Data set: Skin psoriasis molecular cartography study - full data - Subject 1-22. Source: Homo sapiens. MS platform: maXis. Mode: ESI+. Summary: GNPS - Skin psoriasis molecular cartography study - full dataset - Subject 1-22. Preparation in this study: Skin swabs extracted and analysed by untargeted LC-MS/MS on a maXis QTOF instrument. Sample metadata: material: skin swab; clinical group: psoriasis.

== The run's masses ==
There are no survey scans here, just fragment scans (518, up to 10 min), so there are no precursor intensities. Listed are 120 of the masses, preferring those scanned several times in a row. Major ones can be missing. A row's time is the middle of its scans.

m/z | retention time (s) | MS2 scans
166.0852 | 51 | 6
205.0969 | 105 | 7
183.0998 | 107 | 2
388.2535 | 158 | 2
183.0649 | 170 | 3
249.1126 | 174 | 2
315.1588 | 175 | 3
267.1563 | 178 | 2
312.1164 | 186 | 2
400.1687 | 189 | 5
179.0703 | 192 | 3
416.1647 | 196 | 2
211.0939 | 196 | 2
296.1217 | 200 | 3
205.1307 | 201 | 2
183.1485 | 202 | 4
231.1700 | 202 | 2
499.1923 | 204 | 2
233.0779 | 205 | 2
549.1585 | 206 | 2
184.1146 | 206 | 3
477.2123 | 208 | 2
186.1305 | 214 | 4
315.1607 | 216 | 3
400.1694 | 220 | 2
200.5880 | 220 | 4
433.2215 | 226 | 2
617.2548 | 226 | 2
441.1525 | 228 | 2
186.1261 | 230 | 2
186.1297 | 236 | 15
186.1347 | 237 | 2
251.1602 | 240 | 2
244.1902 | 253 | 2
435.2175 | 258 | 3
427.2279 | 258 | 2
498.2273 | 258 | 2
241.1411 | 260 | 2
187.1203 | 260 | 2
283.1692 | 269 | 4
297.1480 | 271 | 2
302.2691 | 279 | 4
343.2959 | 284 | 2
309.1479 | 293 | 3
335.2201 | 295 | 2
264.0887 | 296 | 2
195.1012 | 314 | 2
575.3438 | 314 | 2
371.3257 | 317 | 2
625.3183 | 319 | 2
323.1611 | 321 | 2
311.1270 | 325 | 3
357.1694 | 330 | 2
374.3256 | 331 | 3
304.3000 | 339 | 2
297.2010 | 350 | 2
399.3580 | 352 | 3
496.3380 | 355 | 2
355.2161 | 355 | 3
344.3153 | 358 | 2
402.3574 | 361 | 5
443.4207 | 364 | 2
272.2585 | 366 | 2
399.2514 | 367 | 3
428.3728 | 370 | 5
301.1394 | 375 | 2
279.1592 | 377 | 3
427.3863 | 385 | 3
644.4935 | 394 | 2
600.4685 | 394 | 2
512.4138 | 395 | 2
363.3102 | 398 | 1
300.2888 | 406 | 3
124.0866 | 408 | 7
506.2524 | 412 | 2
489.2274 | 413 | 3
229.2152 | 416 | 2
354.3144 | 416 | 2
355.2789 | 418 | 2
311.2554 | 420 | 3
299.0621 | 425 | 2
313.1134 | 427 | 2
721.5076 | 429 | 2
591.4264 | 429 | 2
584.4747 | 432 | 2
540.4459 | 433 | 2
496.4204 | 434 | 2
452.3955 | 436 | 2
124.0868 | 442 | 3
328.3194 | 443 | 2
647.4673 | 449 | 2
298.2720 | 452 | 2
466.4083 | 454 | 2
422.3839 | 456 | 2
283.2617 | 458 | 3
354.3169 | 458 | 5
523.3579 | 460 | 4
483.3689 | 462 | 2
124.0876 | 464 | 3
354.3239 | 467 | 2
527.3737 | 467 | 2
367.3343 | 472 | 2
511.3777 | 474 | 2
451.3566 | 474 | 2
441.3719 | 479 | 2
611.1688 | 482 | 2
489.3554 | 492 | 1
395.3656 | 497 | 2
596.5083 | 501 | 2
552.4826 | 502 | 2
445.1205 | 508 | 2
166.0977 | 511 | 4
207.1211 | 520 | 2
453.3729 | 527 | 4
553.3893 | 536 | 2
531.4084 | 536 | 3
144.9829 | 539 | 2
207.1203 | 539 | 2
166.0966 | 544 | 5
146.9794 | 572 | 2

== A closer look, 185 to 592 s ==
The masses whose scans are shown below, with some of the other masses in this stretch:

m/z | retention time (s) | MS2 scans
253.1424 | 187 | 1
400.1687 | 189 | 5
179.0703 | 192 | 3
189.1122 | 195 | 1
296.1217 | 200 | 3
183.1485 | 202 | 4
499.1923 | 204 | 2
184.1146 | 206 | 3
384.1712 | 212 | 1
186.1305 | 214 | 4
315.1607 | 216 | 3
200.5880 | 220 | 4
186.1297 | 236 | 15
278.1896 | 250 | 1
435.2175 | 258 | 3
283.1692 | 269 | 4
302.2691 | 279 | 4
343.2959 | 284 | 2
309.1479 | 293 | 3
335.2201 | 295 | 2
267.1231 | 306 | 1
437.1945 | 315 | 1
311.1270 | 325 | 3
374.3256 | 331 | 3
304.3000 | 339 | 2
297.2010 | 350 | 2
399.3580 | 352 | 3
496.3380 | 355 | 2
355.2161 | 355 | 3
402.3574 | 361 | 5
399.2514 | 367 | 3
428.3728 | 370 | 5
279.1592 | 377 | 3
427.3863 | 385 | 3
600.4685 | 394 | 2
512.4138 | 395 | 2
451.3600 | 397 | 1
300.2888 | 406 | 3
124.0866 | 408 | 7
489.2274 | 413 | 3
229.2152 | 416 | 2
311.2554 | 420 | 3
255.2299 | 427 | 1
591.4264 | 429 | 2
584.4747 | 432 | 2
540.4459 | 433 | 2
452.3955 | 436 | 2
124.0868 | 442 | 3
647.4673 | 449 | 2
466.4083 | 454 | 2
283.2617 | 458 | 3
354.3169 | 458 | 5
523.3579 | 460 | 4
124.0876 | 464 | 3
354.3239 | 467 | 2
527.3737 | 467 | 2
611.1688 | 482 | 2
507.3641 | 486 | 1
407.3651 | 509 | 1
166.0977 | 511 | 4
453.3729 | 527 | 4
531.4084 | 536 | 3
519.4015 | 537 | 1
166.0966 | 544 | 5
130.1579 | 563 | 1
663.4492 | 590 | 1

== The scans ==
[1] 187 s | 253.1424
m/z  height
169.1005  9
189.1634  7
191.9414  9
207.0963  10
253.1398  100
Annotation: Best ion formula, uncertain: C12H22NaO4+. This scan alone may not settle the call.

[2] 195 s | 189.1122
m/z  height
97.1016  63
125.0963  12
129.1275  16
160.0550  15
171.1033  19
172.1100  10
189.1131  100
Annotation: Ion formula C9H17O4+; adduct and structure open.
Peak assignments:
- 97.1016 = C7H13+ (loss of C2H4O4)
- 125.0963 = C8H13O+ (loss of CH2O2 + H2O)
- 189.1131 = precursor

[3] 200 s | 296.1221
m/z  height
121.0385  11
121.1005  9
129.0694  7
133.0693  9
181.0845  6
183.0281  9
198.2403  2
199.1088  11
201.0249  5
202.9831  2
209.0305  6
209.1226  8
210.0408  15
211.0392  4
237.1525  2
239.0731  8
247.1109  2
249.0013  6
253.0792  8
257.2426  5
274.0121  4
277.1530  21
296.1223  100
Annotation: Ion formula C17H18N3S+; adduct and structure open.

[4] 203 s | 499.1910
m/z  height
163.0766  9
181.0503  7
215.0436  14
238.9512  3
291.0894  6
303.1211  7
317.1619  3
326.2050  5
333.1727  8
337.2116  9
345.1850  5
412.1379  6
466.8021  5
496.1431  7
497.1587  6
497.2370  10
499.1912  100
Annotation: Best ion formula, uncertain: C25H32NaO9+. This ion alone may not settle the call.

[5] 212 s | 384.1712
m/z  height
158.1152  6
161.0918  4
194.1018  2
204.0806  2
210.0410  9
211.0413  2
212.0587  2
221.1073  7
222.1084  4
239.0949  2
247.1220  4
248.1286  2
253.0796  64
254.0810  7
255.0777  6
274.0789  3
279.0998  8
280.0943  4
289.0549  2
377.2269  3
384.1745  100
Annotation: Formula C21H25N3O2S, ion [M+H]+. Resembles Quetiapine (OCCOCCN1CCN(C2=Nc3ccccc3Sc3ccccc32)CC1) but not peak for peak; possibly an isomer.
Peak assignments:
- 221.1073 = C15H13N2+
- 247.1220 = C17H15N2+
- 253.0796 = C15H13N2S+
- 279.0998 = C16H13N3O2+•
- 384.1745 = precursor

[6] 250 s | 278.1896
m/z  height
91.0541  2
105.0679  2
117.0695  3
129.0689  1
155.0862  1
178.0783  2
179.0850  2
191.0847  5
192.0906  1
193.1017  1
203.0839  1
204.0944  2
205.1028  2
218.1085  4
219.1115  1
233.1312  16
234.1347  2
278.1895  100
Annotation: Ion formula C20H24N+; adduct and structure open. Class: Dibenzocycloheptenes.
Peak assignments:
- 91.0541 = C7H7+
- 117.0695 = C9H9+
- 129.0689 = C10H9+
- 155.0862 = C12H11+
- 179.0850 = C14H11+ (loss of C6H13N)
- 191.0847 = C15H11+ (loss of C5H13N)
- 193.1017 = C15H13+ (loss of C5H11N)
- 204.0944 = C16H12+•
- 218.1085 = C17H14+•
- 233.1312 = C18H17+ (loss of C2H7N)
- 278.1895 = precursor

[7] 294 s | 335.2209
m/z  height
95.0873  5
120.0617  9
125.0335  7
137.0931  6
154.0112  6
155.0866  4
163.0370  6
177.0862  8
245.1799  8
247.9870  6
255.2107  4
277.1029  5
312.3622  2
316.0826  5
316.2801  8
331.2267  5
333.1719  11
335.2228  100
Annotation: Best ion formula, uncertain: C20H31O4+. This scan alone may not settle the call.

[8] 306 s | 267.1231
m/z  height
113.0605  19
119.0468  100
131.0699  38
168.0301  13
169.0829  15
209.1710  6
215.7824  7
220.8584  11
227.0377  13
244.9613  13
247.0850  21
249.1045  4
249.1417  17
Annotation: Ion formula C14H19O5+; adduct and structure open. This scan alone may not settle the call. Some main peaks are unassigned, so the spectrum may be mixed.

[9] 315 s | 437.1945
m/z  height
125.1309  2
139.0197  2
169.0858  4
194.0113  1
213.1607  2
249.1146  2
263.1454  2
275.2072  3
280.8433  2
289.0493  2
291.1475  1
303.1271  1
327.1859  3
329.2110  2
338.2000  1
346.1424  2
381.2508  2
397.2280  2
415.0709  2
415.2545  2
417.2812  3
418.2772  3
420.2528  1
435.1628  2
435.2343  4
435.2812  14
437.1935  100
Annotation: Best ion formula, uncertain: C24H30NaO6+. This ion alone may not settle the call.

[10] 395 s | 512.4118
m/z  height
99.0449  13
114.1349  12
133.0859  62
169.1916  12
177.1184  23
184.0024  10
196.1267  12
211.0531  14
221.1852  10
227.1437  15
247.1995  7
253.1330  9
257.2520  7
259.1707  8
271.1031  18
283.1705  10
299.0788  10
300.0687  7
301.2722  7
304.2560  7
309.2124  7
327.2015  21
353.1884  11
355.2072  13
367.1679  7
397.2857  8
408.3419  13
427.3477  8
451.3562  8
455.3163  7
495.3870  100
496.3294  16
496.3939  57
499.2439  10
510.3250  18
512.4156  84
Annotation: Ion formula C26H58NO8+; adduct and structure open. This scan alone may not settle the call.

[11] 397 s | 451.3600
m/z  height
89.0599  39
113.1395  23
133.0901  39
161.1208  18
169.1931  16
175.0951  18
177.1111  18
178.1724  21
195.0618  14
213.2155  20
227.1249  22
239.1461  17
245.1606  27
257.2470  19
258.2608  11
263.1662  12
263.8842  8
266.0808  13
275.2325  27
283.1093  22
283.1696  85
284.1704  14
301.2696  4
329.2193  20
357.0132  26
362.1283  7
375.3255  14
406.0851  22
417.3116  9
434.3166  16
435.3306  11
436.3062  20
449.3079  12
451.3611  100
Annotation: Best ion formula, uncertain: C24H51O7+. Some main peaks are unassigned, so the spectrum may be mixed.

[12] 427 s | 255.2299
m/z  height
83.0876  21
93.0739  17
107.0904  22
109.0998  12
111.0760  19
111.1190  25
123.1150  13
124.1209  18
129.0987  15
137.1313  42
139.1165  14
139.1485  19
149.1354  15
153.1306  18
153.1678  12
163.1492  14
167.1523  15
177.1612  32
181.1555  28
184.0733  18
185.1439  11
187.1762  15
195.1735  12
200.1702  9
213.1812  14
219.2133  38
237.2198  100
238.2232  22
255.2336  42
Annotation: Best ion formula, uncertain: C16H31O2+. Some main peaks are unassigned, so the spectrum may be mixed.

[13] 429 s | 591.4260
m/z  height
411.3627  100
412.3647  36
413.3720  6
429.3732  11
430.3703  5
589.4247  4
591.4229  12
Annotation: C35H59O7+; most likely C35H58O7 as [M+H]+. No structure assigned.
Peak assignments:
- 411.3627 = C29H47O+
- 429.3732 = C29H49O2+
- 591.4229 = precursor
Ranked candidates for C35H58O7 [M+H]+:
- CCC(CCC(C)C1CCC2C3C(=O)C=C4CC(OC5OC(CO)C(O)C(O)C5O)CCC4(C)C3CCC12C)C(C)C 0.47
- something else 0.53

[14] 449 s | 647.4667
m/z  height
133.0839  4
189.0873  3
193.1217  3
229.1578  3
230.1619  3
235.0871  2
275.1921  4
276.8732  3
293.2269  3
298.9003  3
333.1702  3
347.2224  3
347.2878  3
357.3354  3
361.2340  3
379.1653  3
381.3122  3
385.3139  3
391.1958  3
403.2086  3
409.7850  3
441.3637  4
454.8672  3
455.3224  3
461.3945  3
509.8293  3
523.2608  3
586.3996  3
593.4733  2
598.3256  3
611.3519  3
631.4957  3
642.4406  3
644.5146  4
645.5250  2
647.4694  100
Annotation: Best ion formula, uncertain: C33H68NaO10+. This ion alone may not settle the call.

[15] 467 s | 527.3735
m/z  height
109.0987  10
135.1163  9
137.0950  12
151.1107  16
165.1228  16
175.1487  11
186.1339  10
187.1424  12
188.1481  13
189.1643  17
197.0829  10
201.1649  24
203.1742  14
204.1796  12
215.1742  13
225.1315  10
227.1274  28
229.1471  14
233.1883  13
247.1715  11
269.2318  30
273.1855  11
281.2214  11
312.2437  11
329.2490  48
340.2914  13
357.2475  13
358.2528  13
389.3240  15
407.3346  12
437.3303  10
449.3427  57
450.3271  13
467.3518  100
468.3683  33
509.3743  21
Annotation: Ion formula C33H51O5+; adduct and structure open.
Peak assignments:
- 135.1163 = C10H15+
- 137.0950 = C9H13O+
- 151.1107 = C10H15O+
- 175.1487 = C13H19+
- 189.1643 = C14H21+
- 201.1649 = C15H21+
- 227.1274 = C12H19O4+
- 233.1883 = C16H25O+
- 273.1855 = C18H25O2+
- 312.2437 = C22H32O+•
- 329.2490 = C22H33O2+
- 389.3240 = C22H45O5+
- 449.3427 = C31H45O2+ (loss of C2H6O3)
- 467.3518 = C31H47O3+ (loss of C2H4O2)

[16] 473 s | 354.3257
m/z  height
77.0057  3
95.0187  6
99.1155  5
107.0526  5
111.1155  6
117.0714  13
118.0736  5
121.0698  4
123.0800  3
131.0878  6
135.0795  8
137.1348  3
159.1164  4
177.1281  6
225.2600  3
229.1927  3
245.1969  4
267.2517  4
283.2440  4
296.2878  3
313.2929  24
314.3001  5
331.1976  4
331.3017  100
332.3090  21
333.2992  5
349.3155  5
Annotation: By mass alone: 111.1155 C8H15+, 99.1155 C7H15+.

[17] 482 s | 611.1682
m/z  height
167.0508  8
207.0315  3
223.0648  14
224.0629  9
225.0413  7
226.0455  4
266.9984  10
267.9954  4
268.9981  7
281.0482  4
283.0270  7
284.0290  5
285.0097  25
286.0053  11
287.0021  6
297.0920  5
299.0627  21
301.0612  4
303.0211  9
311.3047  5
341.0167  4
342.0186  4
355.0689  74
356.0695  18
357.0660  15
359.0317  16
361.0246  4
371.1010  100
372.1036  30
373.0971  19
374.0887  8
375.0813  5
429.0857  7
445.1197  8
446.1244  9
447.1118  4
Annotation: Reads as siloxane background ion.

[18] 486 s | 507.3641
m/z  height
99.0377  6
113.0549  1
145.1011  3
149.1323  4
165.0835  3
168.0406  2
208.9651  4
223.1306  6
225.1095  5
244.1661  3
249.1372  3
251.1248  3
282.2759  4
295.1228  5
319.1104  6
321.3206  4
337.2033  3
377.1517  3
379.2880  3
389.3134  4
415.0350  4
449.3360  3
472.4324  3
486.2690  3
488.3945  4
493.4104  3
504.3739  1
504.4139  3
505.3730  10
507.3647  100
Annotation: By mass alone: 149.1323 C11H17+, 145.1011 C11H13+.

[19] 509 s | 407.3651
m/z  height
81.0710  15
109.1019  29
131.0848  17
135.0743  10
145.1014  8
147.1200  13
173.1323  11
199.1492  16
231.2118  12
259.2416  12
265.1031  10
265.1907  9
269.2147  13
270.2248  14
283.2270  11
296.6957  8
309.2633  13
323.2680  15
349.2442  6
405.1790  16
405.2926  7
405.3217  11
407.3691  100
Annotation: Best ion formula, uncertain: C30H47+. This scan alone may not settle the call.

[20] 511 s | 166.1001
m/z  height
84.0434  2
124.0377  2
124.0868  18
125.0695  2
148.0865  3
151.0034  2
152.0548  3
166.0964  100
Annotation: C8H12N3O+; most likely C8H11N3O as [M+H]+. No structure assigned.
Peak assignments:
- 84.0434 = C4H6NO+ (loss of C4H6N2)
- 124.0868 = C6H10N3+ (loss of C2H2O)
- 148.0865 = C8H10N3+ (loss of H2O)
- 166.0964 = precursor
Ranked candidates for C8H11N3O [M+H]+:
- CC(=O)Nc1ccc(C)c(N)n1 (in silico) 0.08
- N-(2,4-diaminophenyl)acetamide, CC(=O)Nc1ccc(N)cc1N 0.08
- CC(=O)Nc1nc(N)ccc1C (in silico) 0.04
- CC(=O)Nc1cc(C)cc(N)n1 (in silico) 0.04
- something else 0.76

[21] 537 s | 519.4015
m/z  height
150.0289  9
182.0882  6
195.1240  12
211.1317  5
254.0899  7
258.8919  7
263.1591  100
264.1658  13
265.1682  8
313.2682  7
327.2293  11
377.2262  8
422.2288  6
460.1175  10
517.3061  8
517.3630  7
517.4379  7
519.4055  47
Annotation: Ion formula C30H56NaO5+; adduct and structure open. This scan alone may not settle the call. Some main peaks are unassigned, so the spectrum may be mixed.

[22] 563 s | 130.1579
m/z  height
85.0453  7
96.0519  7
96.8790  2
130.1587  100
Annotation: Best ion formula, uncertain: C8H20N+. This scan alone may not settle the call.

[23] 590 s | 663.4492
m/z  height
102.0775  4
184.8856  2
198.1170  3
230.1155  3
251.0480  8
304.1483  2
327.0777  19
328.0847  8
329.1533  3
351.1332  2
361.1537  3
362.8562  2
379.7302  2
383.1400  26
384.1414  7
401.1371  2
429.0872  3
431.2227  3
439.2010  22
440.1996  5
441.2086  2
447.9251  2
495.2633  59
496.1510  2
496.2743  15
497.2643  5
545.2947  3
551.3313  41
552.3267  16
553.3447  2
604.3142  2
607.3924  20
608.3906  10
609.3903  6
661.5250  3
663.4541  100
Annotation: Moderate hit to Tris(2,4-di-tert-butylphenyl)phosphate, CC(C)(C)c1ccc(OP(=O)(Oc2ccc(C(C)(C)C)cc2C(C)(C)C)Oc2ccc(C(C)(C)C)cc2C(C)(C)C)c(C(C)(C)C)c1; C42H63O4P as [M+H]+. The formula is firmer than the structure. (Organic acids and derivatives > Organic phosphoric acids and derivatives).
Peak assignments:
- 328.0847 = C18H17O4P+•
- 383.1400 = C22H24O4P+
- 439.2010 = C26H32O4P+
- 495.2633 = C30H40O4P+
- 496.2743 = C30H41O4P+•
- 551.3313 = C34H48O4P+
- 607.3924 = C38H56O4P+ (loss of C4H8)
- 663.4541 = precursor

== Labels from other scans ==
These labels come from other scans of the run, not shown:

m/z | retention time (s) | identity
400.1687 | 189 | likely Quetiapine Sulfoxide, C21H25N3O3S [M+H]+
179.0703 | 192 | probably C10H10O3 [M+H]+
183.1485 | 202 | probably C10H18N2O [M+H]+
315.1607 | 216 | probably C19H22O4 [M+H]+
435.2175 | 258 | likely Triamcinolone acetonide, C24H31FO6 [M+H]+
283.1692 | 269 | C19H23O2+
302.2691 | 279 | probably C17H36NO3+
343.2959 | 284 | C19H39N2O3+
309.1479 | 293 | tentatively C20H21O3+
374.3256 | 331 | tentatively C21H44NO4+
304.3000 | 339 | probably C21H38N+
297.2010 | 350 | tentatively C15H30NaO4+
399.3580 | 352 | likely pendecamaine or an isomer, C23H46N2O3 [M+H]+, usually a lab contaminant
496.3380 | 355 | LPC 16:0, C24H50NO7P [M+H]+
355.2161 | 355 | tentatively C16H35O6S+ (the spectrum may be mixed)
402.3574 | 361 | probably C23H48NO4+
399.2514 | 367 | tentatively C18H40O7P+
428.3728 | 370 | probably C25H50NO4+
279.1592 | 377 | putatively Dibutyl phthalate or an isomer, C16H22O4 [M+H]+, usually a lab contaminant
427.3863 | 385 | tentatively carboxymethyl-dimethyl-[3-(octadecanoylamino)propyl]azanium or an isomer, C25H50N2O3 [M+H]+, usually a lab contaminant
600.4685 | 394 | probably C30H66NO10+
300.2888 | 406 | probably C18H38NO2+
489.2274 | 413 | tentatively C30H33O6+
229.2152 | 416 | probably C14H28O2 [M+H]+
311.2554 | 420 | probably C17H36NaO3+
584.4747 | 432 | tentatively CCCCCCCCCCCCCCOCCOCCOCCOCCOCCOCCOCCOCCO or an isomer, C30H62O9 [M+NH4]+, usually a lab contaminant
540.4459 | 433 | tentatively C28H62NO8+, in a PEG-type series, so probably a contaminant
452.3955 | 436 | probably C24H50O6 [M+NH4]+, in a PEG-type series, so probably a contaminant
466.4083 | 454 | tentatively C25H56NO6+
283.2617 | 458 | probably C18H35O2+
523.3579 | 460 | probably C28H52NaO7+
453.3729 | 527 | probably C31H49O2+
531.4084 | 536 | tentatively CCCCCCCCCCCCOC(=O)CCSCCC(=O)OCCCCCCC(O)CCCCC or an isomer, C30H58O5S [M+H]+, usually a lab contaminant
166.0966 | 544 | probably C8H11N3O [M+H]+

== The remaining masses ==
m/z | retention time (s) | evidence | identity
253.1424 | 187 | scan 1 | tentatively C12H22NaO4+
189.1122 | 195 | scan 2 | C9H17O4+
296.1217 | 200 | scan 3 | probably C17H18N3S+
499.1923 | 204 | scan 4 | tentatively C25H32NaO9+
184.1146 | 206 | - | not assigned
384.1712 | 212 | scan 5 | tentatively Quetiapine or an isomer, C21H25N3O2S [M+H]+
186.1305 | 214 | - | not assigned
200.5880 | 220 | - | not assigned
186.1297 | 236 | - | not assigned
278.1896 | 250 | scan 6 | C20H24N+
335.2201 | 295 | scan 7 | tentatively C20H31O4+
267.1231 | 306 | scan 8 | probably C14H19O5+ (the spectrum may be mixed)
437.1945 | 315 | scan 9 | tentatively C24H30NaO6+
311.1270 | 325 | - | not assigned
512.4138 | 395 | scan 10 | probably C26H58NO8+, in a PEG-type series, so probably a contaminant
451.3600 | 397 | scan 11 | tentatively C24H51O7+ (the spectrum may be mixed)
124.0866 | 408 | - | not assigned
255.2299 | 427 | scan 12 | tentatively C16H31O2+ (the spectrum may be mixed)
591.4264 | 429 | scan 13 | probably C35H58O7 [M+H]+
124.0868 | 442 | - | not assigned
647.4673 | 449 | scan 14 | tentatively C33H68NaO10+
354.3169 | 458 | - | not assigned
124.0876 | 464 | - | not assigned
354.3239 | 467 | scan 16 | not assigned
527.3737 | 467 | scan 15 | C33H51O5+
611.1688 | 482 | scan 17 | probably a siloxane background ion
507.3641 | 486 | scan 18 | not assigned
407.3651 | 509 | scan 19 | tentatively C30H47+
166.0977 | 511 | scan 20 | probably C8H11N3O [M+H]+
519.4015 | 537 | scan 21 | probably C30H56NaO5+ (the spectrum may be mixed)
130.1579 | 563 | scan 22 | tentatively C8H20N+
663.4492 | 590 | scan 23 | tentatively Tris(2,4-di-tert-butylphenyl)phosphate or an isomer, C42H63O4P [M+H]+, usually a lab contaminant